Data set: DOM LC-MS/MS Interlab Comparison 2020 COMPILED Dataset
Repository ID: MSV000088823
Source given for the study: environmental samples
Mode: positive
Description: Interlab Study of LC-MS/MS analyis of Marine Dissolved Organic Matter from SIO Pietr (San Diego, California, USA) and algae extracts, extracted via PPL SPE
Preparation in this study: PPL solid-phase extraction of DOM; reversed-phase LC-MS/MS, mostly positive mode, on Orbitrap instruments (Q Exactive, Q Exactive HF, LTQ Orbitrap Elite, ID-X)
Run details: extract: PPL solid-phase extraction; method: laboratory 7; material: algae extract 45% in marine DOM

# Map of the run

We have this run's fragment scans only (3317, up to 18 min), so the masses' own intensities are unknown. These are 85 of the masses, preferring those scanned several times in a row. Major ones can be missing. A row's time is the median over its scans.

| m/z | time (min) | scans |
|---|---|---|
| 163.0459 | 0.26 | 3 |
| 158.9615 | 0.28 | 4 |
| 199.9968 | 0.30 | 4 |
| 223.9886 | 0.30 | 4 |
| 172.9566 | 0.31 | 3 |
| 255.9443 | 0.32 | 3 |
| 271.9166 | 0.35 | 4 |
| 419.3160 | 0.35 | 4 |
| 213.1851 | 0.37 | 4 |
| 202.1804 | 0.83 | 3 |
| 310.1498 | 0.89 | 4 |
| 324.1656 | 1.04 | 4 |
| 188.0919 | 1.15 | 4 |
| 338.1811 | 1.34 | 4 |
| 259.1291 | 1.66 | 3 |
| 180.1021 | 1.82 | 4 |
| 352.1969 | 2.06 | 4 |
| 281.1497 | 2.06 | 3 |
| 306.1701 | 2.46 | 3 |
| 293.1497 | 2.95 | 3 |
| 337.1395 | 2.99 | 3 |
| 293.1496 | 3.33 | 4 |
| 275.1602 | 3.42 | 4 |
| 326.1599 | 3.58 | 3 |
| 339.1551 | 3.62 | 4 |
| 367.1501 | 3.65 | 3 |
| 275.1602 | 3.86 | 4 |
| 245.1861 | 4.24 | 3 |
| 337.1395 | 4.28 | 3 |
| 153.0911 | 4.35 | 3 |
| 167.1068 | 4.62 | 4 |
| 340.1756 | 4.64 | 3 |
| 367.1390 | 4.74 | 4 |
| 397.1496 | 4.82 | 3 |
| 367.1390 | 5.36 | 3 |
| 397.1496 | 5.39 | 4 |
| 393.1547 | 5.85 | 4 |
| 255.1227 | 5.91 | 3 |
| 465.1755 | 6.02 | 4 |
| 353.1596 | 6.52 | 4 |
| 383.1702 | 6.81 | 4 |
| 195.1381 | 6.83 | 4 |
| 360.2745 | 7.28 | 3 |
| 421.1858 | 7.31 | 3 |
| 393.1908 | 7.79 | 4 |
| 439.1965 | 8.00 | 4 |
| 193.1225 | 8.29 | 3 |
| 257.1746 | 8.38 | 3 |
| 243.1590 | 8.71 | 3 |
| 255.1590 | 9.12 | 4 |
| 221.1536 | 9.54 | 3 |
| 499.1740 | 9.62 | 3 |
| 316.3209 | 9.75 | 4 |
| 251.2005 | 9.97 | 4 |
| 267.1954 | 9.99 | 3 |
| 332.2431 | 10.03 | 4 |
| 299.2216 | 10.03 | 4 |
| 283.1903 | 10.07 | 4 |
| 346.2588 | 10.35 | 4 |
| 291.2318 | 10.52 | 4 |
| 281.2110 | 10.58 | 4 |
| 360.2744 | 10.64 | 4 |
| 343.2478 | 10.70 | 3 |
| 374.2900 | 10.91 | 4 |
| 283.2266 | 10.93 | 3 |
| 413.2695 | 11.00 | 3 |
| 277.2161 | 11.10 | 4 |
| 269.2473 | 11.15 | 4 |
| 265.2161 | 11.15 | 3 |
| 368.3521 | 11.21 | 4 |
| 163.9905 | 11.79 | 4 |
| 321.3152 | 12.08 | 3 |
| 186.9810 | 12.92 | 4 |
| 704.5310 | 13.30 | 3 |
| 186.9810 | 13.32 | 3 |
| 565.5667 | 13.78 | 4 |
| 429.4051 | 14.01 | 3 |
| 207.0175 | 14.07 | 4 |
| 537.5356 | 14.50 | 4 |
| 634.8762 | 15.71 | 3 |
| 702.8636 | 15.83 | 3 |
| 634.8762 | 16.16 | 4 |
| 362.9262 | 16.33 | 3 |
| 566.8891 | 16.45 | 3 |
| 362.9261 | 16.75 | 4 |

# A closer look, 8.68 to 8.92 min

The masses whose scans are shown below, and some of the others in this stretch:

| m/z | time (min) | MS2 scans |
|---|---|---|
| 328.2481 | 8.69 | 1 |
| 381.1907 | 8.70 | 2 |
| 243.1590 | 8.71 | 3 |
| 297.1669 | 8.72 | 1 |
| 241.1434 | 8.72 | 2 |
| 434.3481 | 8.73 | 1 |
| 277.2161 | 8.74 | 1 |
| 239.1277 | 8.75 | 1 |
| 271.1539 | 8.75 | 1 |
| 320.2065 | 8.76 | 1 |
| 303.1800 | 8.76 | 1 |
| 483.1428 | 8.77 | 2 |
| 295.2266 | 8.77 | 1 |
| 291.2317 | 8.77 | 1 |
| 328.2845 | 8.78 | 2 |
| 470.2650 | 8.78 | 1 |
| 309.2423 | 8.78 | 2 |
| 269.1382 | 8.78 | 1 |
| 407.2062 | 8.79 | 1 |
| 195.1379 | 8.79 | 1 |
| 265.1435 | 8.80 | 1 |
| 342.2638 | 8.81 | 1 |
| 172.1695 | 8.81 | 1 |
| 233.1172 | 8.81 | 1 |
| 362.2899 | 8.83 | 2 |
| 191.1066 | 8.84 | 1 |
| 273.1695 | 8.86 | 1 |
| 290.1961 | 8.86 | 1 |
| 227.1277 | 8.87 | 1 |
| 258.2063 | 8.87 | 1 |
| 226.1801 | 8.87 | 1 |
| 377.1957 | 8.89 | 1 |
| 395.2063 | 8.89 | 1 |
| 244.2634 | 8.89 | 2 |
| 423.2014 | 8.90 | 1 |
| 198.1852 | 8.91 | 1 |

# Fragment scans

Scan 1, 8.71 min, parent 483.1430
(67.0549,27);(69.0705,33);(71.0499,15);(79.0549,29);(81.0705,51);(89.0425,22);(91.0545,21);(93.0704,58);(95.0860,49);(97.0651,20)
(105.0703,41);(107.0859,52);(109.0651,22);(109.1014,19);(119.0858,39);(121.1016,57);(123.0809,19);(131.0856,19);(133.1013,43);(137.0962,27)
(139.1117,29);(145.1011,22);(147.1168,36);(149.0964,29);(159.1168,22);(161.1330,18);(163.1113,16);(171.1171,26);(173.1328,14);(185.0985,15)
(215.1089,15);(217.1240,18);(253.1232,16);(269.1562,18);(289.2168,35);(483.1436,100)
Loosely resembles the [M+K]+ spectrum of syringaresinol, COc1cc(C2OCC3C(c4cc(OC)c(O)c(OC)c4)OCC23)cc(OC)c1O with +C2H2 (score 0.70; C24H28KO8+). Candidate ion formulas, none certain: C29H23O7+ 0.33. Low-mass fragments fit 173.1328 C13H17+, 171.1171 C13H15+, 161.1330 C12H17+, 159.1168 C12H15+, 149.0964 C10H13O+, 147.1168 C11H15+, 145.1011 C11H13+, 139.1117 C9H15O+, 137.0962 C9H13O+, 133.1013 C10H13+, 131.0856 C10H11+, 123.0809 C8H11O+, 121.1016 C9H13+, 119.0858 C9H11+, 109.1014 C8H13+, 109.0651 C7H9O+, 107.0859 C8H11+, 105.0703 C8H9+, 97.0651 C6H9O+, 95.0860 C7H11+, 93.0704 C7H9+, 91.0545 C7H7+, 81.0705 C6H9+, 79.0549 C6H7+, 69.0705 C5H9+. Commonly read as 91.0545 (benzyl or tropylium), though other structures fit.

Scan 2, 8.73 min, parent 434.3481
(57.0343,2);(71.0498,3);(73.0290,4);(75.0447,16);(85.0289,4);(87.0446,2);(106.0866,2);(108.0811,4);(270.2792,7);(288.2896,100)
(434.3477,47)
The ion is C23H48NO6+. Estimated probability 0.96.
Fragment ions:
  434.3477 precursor
  288.2896 C17H38NO2+ (loss of C6H10O4)
  270.2792 C17H36NO+ (loss of C6H12O5)
  85.0289 C4H5O2+
  75.0447 C3H7O2+

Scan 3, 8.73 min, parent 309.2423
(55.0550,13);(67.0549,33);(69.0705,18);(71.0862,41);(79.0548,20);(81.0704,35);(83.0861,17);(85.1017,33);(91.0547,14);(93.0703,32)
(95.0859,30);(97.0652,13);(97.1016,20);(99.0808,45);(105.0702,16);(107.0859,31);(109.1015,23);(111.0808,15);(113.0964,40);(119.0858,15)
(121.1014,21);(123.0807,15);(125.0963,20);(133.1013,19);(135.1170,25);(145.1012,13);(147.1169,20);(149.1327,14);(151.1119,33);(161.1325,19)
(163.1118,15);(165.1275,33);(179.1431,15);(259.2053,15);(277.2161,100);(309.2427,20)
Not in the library, but it fragments like FA 18:3;O offset by +14.0157 = +CH2. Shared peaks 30, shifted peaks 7. Formula C19H32O3, [M+H]+. Most simply one more CH2 (methylated form or homolog), position undetermined. The formula is firmer than the structure.
Fragment ions:
  309.2427 precursor
  277.2161 C18H29O2+ (loss of CH4O)
  179.1431 C12H19O+ (loss of C7H14O2)
  165.1275 C11H17O+ (loss of C8H16O2)
  163.1118 C11H15O+ (loss of C8H18O2)
  161.1325 C12H17+ (loss of C7H16O3)
  151.1119 C10H15O+ (loss of C9H18O2)
  149.1327 C11H17+ (loss of C8H16O3)
  147.1169 C11H15+ (loss of C8H18O3)
  145.1012 C11H13+
  135.1170 C10H15+ (loss of C9H18O3)
  133.1013 C10H13+ (loss of C9H20O3)
  125.0963 C8H13O+ (loss of C11H20O2)
  123.0807 C8H11O+ (loss of C11H22O2)
  121.1014 C9H13+ (loss of C10H20O3)
  119.0858 C9H11+ (loss of C10H22O3)
  113.0964 C7H13O+ (loss of C12H20O2)
  111.0808 C7H11O+ (loss of C12H22O2)
  109.1015 C8H13+
  107.0859 C8H11+
  105.0702 C8H9+
  99.0808 C6H11O+
  97.1016 C7H13+
  97.0652 C6H9O+
  95.0859 C7H11+
  93.0703 C7H9+
  91.0547 C7H7+
  85.1017 C6H13+
  83.0861 C6H11+
  81.0704 C6H9+
  79.0548 C6H7+
  71.0862 C5H11+
  69.0705 C5H9+
  67.0549 C5H7+
  55.0550 C4H7+

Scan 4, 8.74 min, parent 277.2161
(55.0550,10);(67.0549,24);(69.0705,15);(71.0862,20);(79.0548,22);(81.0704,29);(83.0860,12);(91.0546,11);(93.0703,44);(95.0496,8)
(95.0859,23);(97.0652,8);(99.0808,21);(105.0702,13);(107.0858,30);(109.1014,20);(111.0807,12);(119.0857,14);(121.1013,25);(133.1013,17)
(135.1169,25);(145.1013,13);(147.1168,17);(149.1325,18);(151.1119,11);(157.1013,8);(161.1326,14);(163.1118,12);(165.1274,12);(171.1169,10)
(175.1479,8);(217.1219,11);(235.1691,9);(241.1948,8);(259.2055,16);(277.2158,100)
The ion is C18H29O2+. Estimated probability 1.00.
Fragment ions:
  277.2158 precursor
  259.2055 C18H27O+ (loss of H2O)
  241.1948 C18H25+ (loss of 2 H2O)
  235.1691 C15H23O2+ (loss of C3H6)
  175.1479 C13H19+ (loss of C5H10O2)
  165.1274 C11H17O+ (loss of C7H12O)
  163.1118 C11H15O+ (loss of C7H14O)
  161.1326 C12H17+ (loss of C6H12O2)
  151.1119 C10H15O+ (loss of C8H14O)
  149.1325 C11H17+ (loss of C7H12O2)
  147.1168 C11H15+ (loss of C7H14O2)
  145.1013 C11H13+ (loss of C7H16O2)
  135.1169 C10H15+ (loss of C8H14O2)
  133.1013 C10H13+ (loss of C8H16O2)
  121.1013 C9H13+ (loss of C9H16O2)
  119.0857 C9H11+ (loss of C9H18O2)
  111.0807 C7H11O+ (loss of C11H18O)
  109.1014 C8H13+ (loss of C10H16O2)
  107.0858 C8H11+ (loss of C10H18O2)
  105.0702 C8H9+ (loss of C10H20O2)
  99.0808 C6H11O+ (loss of C12H18O)
  97.0652 C6H9O+ (loss of C12H20O)
  95.0859 C7H11+ (loss of C11H18O2)
  95.0496 C6H7O+ (loss of C12H22O)
  93.0703 C7H9+ (loss of C11H20O2)
  91.0546 C7H7+ (loss of C11H22O2)
  83.0860 C6H11+ (loss of C12H18O2)
  81.0704 C6H9+ (loss of C12H20O2)
  79.0548 C6H7+ (loss of C12H22O2)
  71.0862 C5H11+
  69.0705 C5H9+
  67.0549 C5H7+
  55.0550 C4H7+

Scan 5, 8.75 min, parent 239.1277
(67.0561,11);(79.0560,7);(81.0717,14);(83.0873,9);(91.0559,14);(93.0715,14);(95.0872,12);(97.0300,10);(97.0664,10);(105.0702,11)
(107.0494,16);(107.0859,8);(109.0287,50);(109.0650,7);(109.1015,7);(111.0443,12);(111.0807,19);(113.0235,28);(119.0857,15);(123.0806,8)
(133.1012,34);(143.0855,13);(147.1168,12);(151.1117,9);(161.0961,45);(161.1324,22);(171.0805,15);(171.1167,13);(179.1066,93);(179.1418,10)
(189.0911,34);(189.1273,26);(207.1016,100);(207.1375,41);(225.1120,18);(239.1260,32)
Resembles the [M+H]+ spectrum of Methyl jasmonate (CCC=CCC1C(=O)CCC1CC(=O)OC, m/z 225.1485); the precursor differs by +O -H2. (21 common, 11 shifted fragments) So [M+H]+ of C13H18O4. The scaffold is a hypothesis.
Fragment ions:
  239.1260 precursor
  207.1016 C12H15O3+ (loss of CH4O)
  189.0911 C12H13O2+
  179.1066 C11H15O2+ (loss of C2H4O2)
  161.1324 C12H17+ (loss of CH2O4)
  161.0961 C11H13O+ (loss of C2H6O3)
  151.1117 C10H15O+ (loss of C3H4O3)
  147.1168 C11H15+ (loss of C2H4O4)
  133.1012 C10H13+ (loss of C3H6O4)
  123.0806 C8H11O+ (loss of C5H8O3)
  119.0857 C9H11+ (loss of C4H8O4)
  111.0807 C7H11O+ (loss of C6H8O3)
  111.0443 C6H7O2+ (loss of C7H12O2)
  109.1015 C8H13+ (loss of C5H6O4)
  109.0650 C7H9O+ (loss of C6H10O3)
  109.0287 C6H5O2+ (loss of C7H14O2)
  107.0859 C8H11+ (loss of C5H8O4)
  107.0494 C7H7O+ (loss of C6H12O3)
  105.0702 C8H9+ (loss of C5H10O4)

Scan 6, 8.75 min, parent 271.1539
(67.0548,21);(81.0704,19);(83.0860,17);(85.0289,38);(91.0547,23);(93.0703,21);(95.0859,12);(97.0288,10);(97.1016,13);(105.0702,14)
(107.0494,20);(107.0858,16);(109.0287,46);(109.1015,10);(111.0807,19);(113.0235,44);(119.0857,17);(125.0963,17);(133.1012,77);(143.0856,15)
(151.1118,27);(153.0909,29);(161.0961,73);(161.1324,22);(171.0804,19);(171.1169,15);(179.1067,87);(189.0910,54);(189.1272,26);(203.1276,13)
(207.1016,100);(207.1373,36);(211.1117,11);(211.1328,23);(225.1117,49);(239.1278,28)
C14H23O5+; most likely C14H22O5 as [M+H]+. No structure assigned. Estimated probability 0.96.
Ranked candidates for C14H22O5 [M+H]+:
  0.27 dimethyl 4-oxododec-2-enedioate, COC(=O)C=CC(=O)CCCCCCCC(=O)OC
  0.73 none of these
Fragment ions:
  239.1278 C13H19O4+ (loss of CH4O)
  211.1328 C12H19O3+ (loss of C2H4O2)
  207.1016 C12H15O3+
  203.1276 C10H19O4+ (loss of C4H4O)
  189.1272 C13H17O+
  189.0910 C12H13O2+
  179.1067 C11H15O2+ (loss of C3H8O3)
  171.1169 C13H15+
  171.0804 C12H11O+
  161.1324 C12H17+ (loss of C2H6O5)
  161.0961 C11H13O+
  153.0909 C9H13O2+ (loss of C5H10O3)
  151.1118 C10H15O+ (loss of C4H8O4)
  143.0856 C11H11+
  133.1012 C10H13+ (loss of C4H10O5)
  125.0963 C8H13O+ (loss of C6H10O4)
  119.0857 C9H11+ (loss of C5H12O5)
  113.0235 C5H5O3+ (loss of C9H18O2)
  111.0807 C7H11O+ (loss of C7H12O4)
  109.1015 C8H13+ (loss of C6H10O5)
  109.0287 C6H5O2+ (loss of C8H18O3)
  107.0858 C8H11+ (loss of C6H12O5)
  107.0494 C7H7O+ (loss of C7H16O4)
  105.0702 C8H9+ (loss of C6H14O5)
  97.1016 C7H13+ (loss of C7H10O5)
  97.0288 C5H5O2+ (loss of C9H18O3)
  95.0859 C7H11+ (loss of C7H12O5)
  93.0703 C7H9+ (loss of C7H14O5)
  91.0547 C7H7+ (loss of C7H16O5)
  85.0289 C4H5O2+ (loss of C10H18O3)
  83.0860 C6H11+ (loss of C8H12O5)
  81.0704 C6H9+ (loss of C8H14O5)
  67.0548 C5H7+

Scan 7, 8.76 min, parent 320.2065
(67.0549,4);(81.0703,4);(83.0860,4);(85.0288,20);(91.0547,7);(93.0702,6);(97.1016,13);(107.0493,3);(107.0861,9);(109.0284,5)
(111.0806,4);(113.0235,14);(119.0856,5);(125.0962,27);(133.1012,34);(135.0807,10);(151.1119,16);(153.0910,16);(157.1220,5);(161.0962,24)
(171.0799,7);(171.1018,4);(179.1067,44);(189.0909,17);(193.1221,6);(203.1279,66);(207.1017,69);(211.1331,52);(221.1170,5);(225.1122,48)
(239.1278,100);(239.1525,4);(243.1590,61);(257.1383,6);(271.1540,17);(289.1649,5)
C15H30NO6+; most likely C15H26O6 as [M+NH4]+. No structure assigned. Estimated probability 0.99.
Fragment ions:
  289.1649 C14H25O6+ (loss of CH5N)
  271.1540 C14H23O5+
  257.1383 C13H21O5+
  243.1590 C13H23O4+ (loss of C2H7NO2)
  239.1278 C13H19O4+
  225.1122 C12H17O4+
  221.1170 C13H17O3+
  211.1331 C12H19O3+
  207.1017 C12H15O3+
  203.1279 C10H19O4+ (loss of C5H11NO2)
  193.1221 C12H17O2+
  189.0909 C12H13O2+
  161.0962 C11H13O+
  157.1220 C9H17O2+ (loss of C6H13NO4)
  153.0910 C9H13O2+
  151.1119 C10H15O+
  135.0807 C9H11O+
  133.1012 C10H13+
  125.0962 C8H13O+ (loss of C7H17NO5)
  119.0856 C9H11+
  113.0235 C5H5O3+
  111.0806 C7H11O+
  109.0284 C6H5O2+
  107.0861 C8H11+
  97.1016 C7H13+
  93.0702 C7H9+
  91.0547 C7H7+
  85.0288 C4H5O2+
  67.0549 C5H7+

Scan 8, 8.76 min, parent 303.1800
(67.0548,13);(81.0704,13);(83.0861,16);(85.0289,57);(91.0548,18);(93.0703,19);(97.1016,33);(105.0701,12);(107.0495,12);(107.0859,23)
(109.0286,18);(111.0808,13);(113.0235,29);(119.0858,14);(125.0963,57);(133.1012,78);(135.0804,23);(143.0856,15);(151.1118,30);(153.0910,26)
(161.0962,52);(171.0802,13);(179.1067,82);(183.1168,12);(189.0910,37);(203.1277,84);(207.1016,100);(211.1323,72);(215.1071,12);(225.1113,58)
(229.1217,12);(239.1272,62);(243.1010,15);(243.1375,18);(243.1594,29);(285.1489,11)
Comes out with scan 7, and together they fit one molecule, C15H26O6, as [M+NH4]+ there and [M+H]+ here. That would make the ion C15H27O6+.
Fragment ions:
  243.1594 C13H23O4+ (loss of C2H4O2)
  215.1071 C14H15O2+
  207.1016 C12H15O3+
  203.1277 C10H19O4+ (loss of C5H8O2)
  189.0910 C12H13O2+
  183.1168 C14H15+
  171.0802 C12H11O+
  161.0962 C11H13O+
  153.0910 C9H13O2+ (loss of C6H14O4)
  151.1118 C10H15O+ (loss of C5H12O5)
  143.0856 C11H11+
  135.0804 C9H11O+
  133.1012 C10H13+
  125.0963 C8H13O+ (loss of C7H14O5)
  119.0858 C9H11+
  113.0235 C5H5O3+ (loss of C10H22O3)
  111.0808 C7H11O+ (loss of C8H16O5)
  109.0286 C6H5O2+
  107.0859 C8H11+ (loss of C7H16O6)
  107.0495 C7H7O+
  105.0701 C8H9+
  97.1016 C7H13+
  93.0703 C7H9+
  91.0548 C7H7+
  85.0289 C4H5O2+
  83.0861 C6H11+
  81.0704 C6H9+
  67.0548 C5H7+

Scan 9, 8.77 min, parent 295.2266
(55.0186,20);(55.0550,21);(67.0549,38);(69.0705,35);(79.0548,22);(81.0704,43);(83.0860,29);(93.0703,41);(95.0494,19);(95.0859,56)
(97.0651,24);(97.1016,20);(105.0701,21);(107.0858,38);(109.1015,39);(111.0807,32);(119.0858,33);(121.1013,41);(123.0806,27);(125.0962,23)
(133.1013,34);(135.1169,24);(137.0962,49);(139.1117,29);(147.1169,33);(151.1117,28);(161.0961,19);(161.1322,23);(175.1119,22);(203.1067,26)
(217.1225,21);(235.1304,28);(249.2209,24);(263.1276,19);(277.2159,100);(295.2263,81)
The ion is C18H31O3+. Estimated probability 1.00.
Fragment ions:
  295.2263 precursor
  161.1322 C12H17+ (loss of C6H14O3)
  161.0961 C11H13O+
  151.1117 C10H15O+ (loss of C8H16O2)
  147.1169 C11H15+ (loss of C7H16O3)
  139.1117 C9H15O+ (loss of C9H16O2)
  137.0962 C9H13O+ (loss of C9H18O2)
  135.1169 C10H15+ (loss of C8H16O3)
  133.1013 C10H13+ (loss of C8H18O3)
  125.0962 C8H13O+ (loss of C10H18O2)
  123.0806 C8H11O+ (loss of C10H20O2)
  121.1013 C9H13+ (loss of C9H18O3)
  119.0858 C9H11+ (loss of C9H20O3)
  111.0807 C7H11O+ (loss of C11H20O2)
  109.1015 C8H13+ (loss of C10H18O3)
  107.0858 C8H11+ (loss of C10H20O3)
  105.0701 C8H9+ (loss of C10H22O3)
  97.1016 C7H13+ (loss of C11H18O3)
  97.0651 C6H9O+ (loss of C12H22O2)
  95.0859 C7H11+
  95.0494 C6H7O+
  93.0703 C7H9+
  83.0860 C6H11+
  81.0704 C6H9+
  79.0548 C6H7+
  69.0705 C5H9+
  67.0549 C5H7+
  55.0550 C4H7+
  55.0186 C3H3O+

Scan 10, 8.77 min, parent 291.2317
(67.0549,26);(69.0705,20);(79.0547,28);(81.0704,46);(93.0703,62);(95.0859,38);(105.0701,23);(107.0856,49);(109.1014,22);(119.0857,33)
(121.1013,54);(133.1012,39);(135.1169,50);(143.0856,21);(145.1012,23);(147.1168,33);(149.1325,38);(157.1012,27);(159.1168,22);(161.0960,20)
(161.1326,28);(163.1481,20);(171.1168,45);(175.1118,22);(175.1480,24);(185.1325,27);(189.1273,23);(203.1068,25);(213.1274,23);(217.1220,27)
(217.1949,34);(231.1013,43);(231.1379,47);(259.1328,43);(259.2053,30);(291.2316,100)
The ion is C19H31O2+. Estimated probability 1.00.
Fragment ions:
  291.2316 precursor
  217.1949 C16H25+ (loss of C3H6O2)
  189.1273 C13H17O+ (loss of C6H14O)
  175.1480 C13H19+ (loss of C6H12O2)
  175.1118 C12H15O+ (loss of C7H16O)
  163.1481 C12H19+ (loss of C7H12O2)
  161.1326 C12H17+ (loss of C7H14O2)
  161.0960 C11H13O+ (loss of C8H18O)
  159.1168 C12H15+ (loss of C7H16O2)
  157.1012 C12H13+
  149.1325 C11H17+ (loss of C8H14O2)
  147.1168 C11H15+ (loss of C8H16O2)
  145.1012 C11H13+ (loss of C8H18O2)
  143.0856 C11H11+
  135.1169 C10H15+ (loss of C9H16O2)
  133.1012 C10H13+ (loss of C9H18O2)
  121.1013 C9H13+ (loss of C10H18O2)
  119.0857 C9H11+ (loss of C10H20O2)
  109.1014 C8H13+ (loss of C11H18O2)
  107.0856 C8H11+ (loss of C11H20O2)
  105.0701 C8H9+ (loss of C11H22O2)
  95.0859 C7H11+ (loss of C12H20O2)
  93.0703 C7H9+ (loss of C12H22O2)
  81.0704 C6H9+
  79.0547 C6H7+
  69.0705 C5H9+
  67.0549 C5H7+

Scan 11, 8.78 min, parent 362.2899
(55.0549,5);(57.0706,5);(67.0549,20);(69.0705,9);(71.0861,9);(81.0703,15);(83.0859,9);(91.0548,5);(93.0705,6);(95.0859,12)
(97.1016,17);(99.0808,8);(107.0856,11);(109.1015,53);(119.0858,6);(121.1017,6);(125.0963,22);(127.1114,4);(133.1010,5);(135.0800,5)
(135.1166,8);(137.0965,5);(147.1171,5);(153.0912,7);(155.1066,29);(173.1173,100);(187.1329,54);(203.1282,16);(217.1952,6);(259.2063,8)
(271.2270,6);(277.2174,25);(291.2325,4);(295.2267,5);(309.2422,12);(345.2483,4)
C19H40NO5+; most likely C19H36O5 as [M+NH4]+. No structure assigned. Estimated probability 0.96.
Fragment ions:
  295.2267 C18H31O3+
  291.2325 C19H31O2+
  277.2174 C18H29O2+
  271.2270 C16H31O3+ (loss of C3H9NO2)
  259.2063 C18H27O+
  217.1952 C16H25+
  203.1282 C10H19O4+ (loss of C9H21NO)
  187.1329 C10H19O3+ (loss of C9H21NO2)
  173.1173 C9H17O3+ (loss of C10H23NO2)
  155.1066 C9H15O2+
  153.0912 C9H13O2+
  147.1171 C11H15+
  137.0965 C9H13O+
  135.1166 C10H15+
  135.0800 C9H11O+
  133.1010 C10H13+
  125.0963 C8H13O+
  121.1017 C9H13+
  119.0858 C9H11+
  109.1015 C8H13+
  107.0856 C8H11+
  99.0808 C6H11O+
  97.1016 C7H13+
  95.0859 C7H11+
  93.0705 C7H9+
  91.0548 C7H7+
  83.0859 C6H11+
  81.0703 C6H9+
  71.0861 C5H11+
  69.0705 C5H9+
  67.0549 C5H7+
  57.0706 C4H9+
  55.0549 C4H7+

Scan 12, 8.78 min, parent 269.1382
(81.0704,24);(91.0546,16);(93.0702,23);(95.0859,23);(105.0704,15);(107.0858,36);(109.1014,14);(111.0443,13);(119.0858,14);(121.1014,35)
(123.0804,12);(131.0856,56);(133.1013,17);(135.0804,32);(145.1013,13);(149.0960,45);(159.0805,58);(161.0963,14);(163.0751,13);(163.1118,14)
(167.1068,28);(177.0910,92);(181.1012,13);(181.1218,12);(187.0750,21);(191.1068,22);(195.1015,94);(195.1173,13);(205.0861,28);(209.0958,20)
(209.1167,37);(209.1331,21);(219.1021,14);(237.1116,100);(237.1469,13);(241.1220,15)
C14H21O5+; most likely C14H20O5 as [M+H]+. No structure assigned. Estimated probability 0.95.
Fragment ions:
  219.1021 C13H15O3+
  205.0861 C12H13O3+
  195.1015 C11H15O3+ (loss of C3H6O2)
  191.1068 C12H15O2+ (loss of C2H6O3)
  187.0750 C12H11O2+
  181.1218 C11H17O2+ (loss of C3H4O3)
  177.0910 C11H13O2+ (loss of C3H8O3)
  167.1068 C10H15O2+ (loss of C4H6O3)
  163.1118 C11H15O+ (loss of C3H6O4)
  163.0751 C10H11O2+ (loss of C4H10O3)
  161.0963 C11H13O+ (loss of C3H8O4)
  159.0805 C11H11O+
  149.0960 C10H13O+ (loss of C4H8O4)
  145.1013 C11H13+ (loss of C3H8O5)
  135.0804 C9H11O+ (loss of C5H10O4)
  133.1013 C10H13+ (loss of C4H8O5)
  131.0856 C10H11+ (loss of C4H10O5)
  123.0804 C8H11O+ (loss of C6H10O4)
  121.1014 C9H13+ (loss of C5H8O5)
  119.0858 C9H11+ (loss of C5H10O5)
  111.0443 C6H7O2+ (loss of C8H14O3)
  109.1014 C8H13+ (loss of C6H8O5)
  107.0858 C8H11+ (loss of C6H10O5)
  105.0704 C8H9+ (loss of C6H12O5)
  95.0859 C7H11+ (loss of C7H10O5)
  93.0702 C7H9+ (loss of C7H12O5)
  91.0546 C7H7+ (loss of C7H14O5)
  81.0704 C6H9+ (loss of C8H12O5)

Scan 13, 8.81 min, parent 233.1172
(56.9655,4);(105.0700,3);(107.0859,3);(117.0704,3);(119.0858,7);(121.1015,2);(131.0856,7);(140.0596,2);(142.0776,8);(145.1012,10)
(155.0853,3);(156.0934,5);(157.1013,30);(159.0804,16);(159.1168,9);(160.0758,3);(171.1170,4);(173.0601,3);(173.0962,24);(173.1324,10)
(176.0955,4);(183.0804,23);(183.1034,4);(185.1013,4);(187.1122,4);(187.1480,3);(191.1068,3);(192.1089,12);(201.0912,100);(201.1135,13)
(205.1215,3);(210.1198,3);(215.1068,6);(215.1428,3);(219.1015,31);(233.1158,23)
The ion is C14H17O3+. Estimated probability 1.00.
Fragment ions:
  233.1158 precursor
  219.1015 C13H15O3+ (loss of CH2)
  215.1068 C14H15O2+ (loss of H2O)
  201.0912 C13H13O2+ (loss of CH4O)
  183.0804 C13H11O+
  173.0962 C12H13O+ (loss of C2H4O2)
  171.1170 C13H15+ (loss of CH2O3)
  159.1168 C12H15+ (loss of C2H2O3)
  159.0804 C11H11O+ (loss of C3H6O2)
  157.1013 C12H13+ (loss of C2H4O3)
  145.1012 C11H13+ (loss of C3H4O3)
  131.0856 C10H11+ (loss of C4H6O3)
  119.0858 C9H11+ (loss of C5H6O3)

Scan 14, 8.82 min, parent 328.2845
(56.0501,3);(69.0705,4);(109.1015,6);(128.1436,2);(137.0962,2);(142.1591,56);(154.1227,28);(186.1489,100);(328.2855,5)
Tentative composition C19H38NO3+. Estimated probability 0.88.
Fragment ions:
  328.2855 precursor
  186.1489 C10H20NO2+ (loss of C9H18O)
  154.1227 C9H16NO+ (loss of C10H22O2)
  142.1591 C9H20N+ (loss of C10H18O3)
  109.1015 C8H13+

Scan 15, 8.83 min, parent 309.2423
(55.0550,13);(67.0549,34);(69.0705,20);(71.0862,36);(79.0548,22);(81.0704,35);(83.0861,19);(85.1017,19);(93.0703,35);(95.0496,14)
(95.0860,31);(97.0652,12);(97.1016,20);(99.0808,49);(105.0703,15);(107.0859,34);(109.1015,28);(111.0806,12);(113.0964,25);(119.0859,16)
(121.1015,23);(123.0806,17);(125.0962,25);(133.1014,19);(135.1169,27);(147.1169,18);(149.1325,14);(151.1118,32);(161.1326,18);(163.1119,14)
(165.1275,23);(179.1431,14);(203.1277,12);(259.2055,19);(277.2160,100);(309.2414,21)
The ion is C19H33O3+. Estimated probability 1.00.
Fragment ions:
  309.2414 precursor
  259.2055 C18H27O+
  179.1431 C12H19O+ (loss of C7H14O2)
  165.1275 C11H17O+ (loss of C8H16O2)
  163.1119 C11H15O+ (loss of C8H18O2)
  161.1326 C12H17+ (loss of C7H16O3)
  151.1118 C10H15O+ (loss of C9H18O2)
  149.1325 C11H17+ (loss of C8H16O3)
  147.1169 C11H15+ (loss of C8H18O3)
  135.1169 C10H15+ (loss of C9H18O3)
  133.1014 C10H13+ (loss of C9H20O3)
  125.0962 C8H13O+ (loss of C11H20O2)
  123.0806 C8H11O+ (loss of C11H22O2)
  121.1015 C9H13+ (loss of C10H20O3)
  119.0859 C9H11+ (loss of C10H22O3)
  113.0964 C7H13O+ (loss of C12H20O2)
  111.0806 C7H11O+ (loss of C12H22O2)
  109.1015 C8H13+
  107.0859 C8H11+
  105.0703 C8H9+
  99.0808 C6H11O+
  97.1016 C7H13+
  97.0652 C6H9O+
  95.0860 C7H11+
  95.0496 C6H7O+
  93.0703 C7H9+
  85.1017 C6H13+
  83.0861 C6H11+
  81.0704 C6H9+
  79.0548 C6H7+
  71.0862 C5H11+
  69.0705 C5H9+
  67.0549 C5H7+
  55.0550 C4H7+

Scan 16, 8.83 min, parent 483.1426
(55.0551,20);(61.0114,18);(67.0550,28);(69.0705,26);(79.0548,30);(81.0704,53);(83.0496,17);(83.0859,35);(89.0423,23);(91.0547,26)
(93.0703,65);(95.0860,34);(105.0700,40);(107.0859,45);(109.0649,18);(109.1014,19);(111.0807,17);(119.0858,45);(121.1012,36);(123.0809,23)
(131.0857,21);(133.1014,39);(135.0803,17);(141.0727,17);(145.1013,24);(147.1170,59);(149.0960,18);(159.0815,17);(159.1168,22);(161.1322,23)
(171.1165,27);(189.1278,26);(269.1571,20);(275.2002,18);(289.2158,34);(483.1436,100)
Best formula C24H28O8 as [M+K]+; not identified further.
Fragment ions:
  483.1436 precursor
  189.1278 C13H17O+
  171.1165 C13H15+
  161.1322 C12H17+
  159.1168 C12H15+
  159.0815 C11H11O+
  149.0960 C10H13O+
  147.1170 C11H15+
  145.1013 C11H13+
  135.0803 C9H11O+
  133.1014 C10H13+
  131.0857 C10H11+
  123.0809 C8H11O+
  121.1012 C9H13+
  119.0858 C9H11+
  111.0807 C7H11O+
  109.1014 C8H13+
  109.0649 C7H9O+
  107.0859 C8H11+
  105.0700 C8H9+
  95.0860 C7H11+
  93.0703 C7H9+
  91.0547 C7H7+
  83.0859 C6H11+
  83.0496 C5H7O+
  81.0704 C6H9+
  79.0548 C6H7+
  69.0705 C5H9+
  67.0550 C5H7+
  55.0551 C4H7+

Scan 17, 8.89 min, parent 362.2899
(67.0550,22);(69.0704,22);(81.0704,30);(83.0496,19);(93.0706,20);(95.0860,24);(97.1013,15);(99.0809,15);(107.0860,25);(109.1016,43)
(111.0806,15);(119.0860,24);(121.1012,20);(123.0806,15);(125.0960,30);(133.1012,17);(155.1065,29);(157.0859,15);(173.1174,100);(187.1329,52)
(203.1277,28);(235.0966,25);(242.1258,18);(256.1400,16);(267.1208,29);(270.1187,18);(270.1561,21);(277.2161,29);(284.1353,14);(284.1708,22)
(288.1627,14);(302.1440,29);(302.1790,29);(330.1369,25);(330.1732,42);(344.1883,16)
The ion is C19H40NO5+. Estimated probability 0.96.
Fragment ions:
  277.2161 C18H29O2+
  203.1277 C10H19O4+ (loss of C9H21NO)
  187.1329 C10H19O3+ (loss of C9H21NO2)
  173.1174 C9H17O3+ (loss of C10H23NO2)
  157.0859 C8H13O3+
  155.1065 C9H15O2+
  133.1012 C10H13+
  125.0960 C8H13O+
  123.0806 C8H11O+
  121.1012 C9H13+
  119.0860 C9H11+
  111.0806 C7H11O+
  109.1016 C8H13+
  107.0860 C8H11+
  99.0809 C6H11O+
  97.1013 C7H13+
  95.0860 C7H11+
  93.0706 C7H9+
  83.0496 C5H7O+
  81.0704 C6H9+
  69.0704 C5H9+
  67.0550 C5H7+

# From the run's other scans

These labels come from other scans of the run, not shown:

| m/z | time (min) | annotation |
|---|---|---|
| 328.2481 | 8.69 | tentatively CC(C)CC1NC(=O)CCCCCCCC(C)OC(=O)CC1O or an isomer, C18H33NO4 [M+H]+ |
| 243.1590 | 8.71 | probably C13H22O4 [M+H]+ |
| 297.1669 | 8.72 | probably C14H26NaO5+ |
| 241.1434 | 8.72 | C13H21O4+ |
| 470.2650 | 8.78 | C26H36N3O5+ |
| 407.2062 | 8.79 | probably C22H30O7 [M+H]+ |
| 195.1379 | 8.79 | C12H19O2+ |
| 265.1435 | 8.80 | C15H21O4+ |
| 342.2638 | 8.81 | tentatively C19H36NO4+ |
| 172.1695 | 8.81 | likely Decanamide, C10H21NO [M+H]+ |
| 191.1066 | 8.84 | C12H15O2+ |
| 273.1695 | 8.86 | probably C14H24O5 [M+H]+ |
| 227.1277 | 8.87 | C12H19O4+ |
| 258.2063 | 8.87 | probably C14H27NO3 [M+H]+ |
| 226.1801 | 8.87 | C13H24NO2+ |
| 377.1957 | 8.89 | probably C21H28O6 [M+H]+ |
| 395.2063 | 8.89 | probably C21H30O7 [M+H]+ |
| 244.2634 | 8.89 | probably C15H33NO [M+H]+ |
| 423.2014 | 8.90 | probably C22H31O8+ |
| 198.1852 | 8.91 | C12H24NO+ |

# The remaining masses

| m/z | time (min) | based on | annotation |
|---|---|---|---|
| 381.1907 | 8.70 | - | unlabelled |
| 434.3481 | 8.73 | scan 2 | C23H48NO6+ |
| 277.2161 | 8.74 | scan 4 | C18H29O2+ |
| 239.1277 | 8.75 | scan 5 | probably C13H18O4 [M+H]+ |
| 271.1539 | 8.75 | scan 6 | probably C14H22O5 [M+H]+ |
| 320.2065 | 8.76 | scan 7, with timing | probably [M+NH4]+ of the molecule that gives 303.1800 (C15H26O6) |
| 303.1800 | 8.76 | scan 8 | probably C15H26O6 [M+H]+ |
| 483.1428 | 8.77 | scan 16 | probably C24H28O8 [M+K]+ |
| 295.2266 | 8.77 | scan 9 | C18H31O3+ |
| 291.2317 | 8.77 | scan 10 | C19H31O2+ |
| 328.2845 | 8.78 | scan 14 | tentatively C19H38NO3+ |
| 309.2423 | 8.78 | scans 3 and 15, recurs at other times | probably C19H32O3 [M+H]+ (perhaps background, or a peak's tail) |
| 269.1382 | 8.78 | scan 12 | probably C14H20O5 [M+H]+ |
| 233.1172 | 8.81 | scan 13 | C14H17O3+ |
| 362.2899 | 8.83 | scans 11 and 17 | probably C19H36O5 [M+NH4]+ |
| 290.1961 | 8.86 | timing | probably [M+NH4]+ of the molecule that gives 273.1695 (C14H24O5) |

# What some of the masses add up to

- At 8.76 min, 2 masses probably come from one molecule, C15H26O6: 303.1800 [M+H]+ and 320.2065 [M+NH4]+.
- At 8.86 min, 2 masses probably come from one molecule, C14H24O5: 273.1695 [M+H]+ and 290.1961 [M+NH4]+.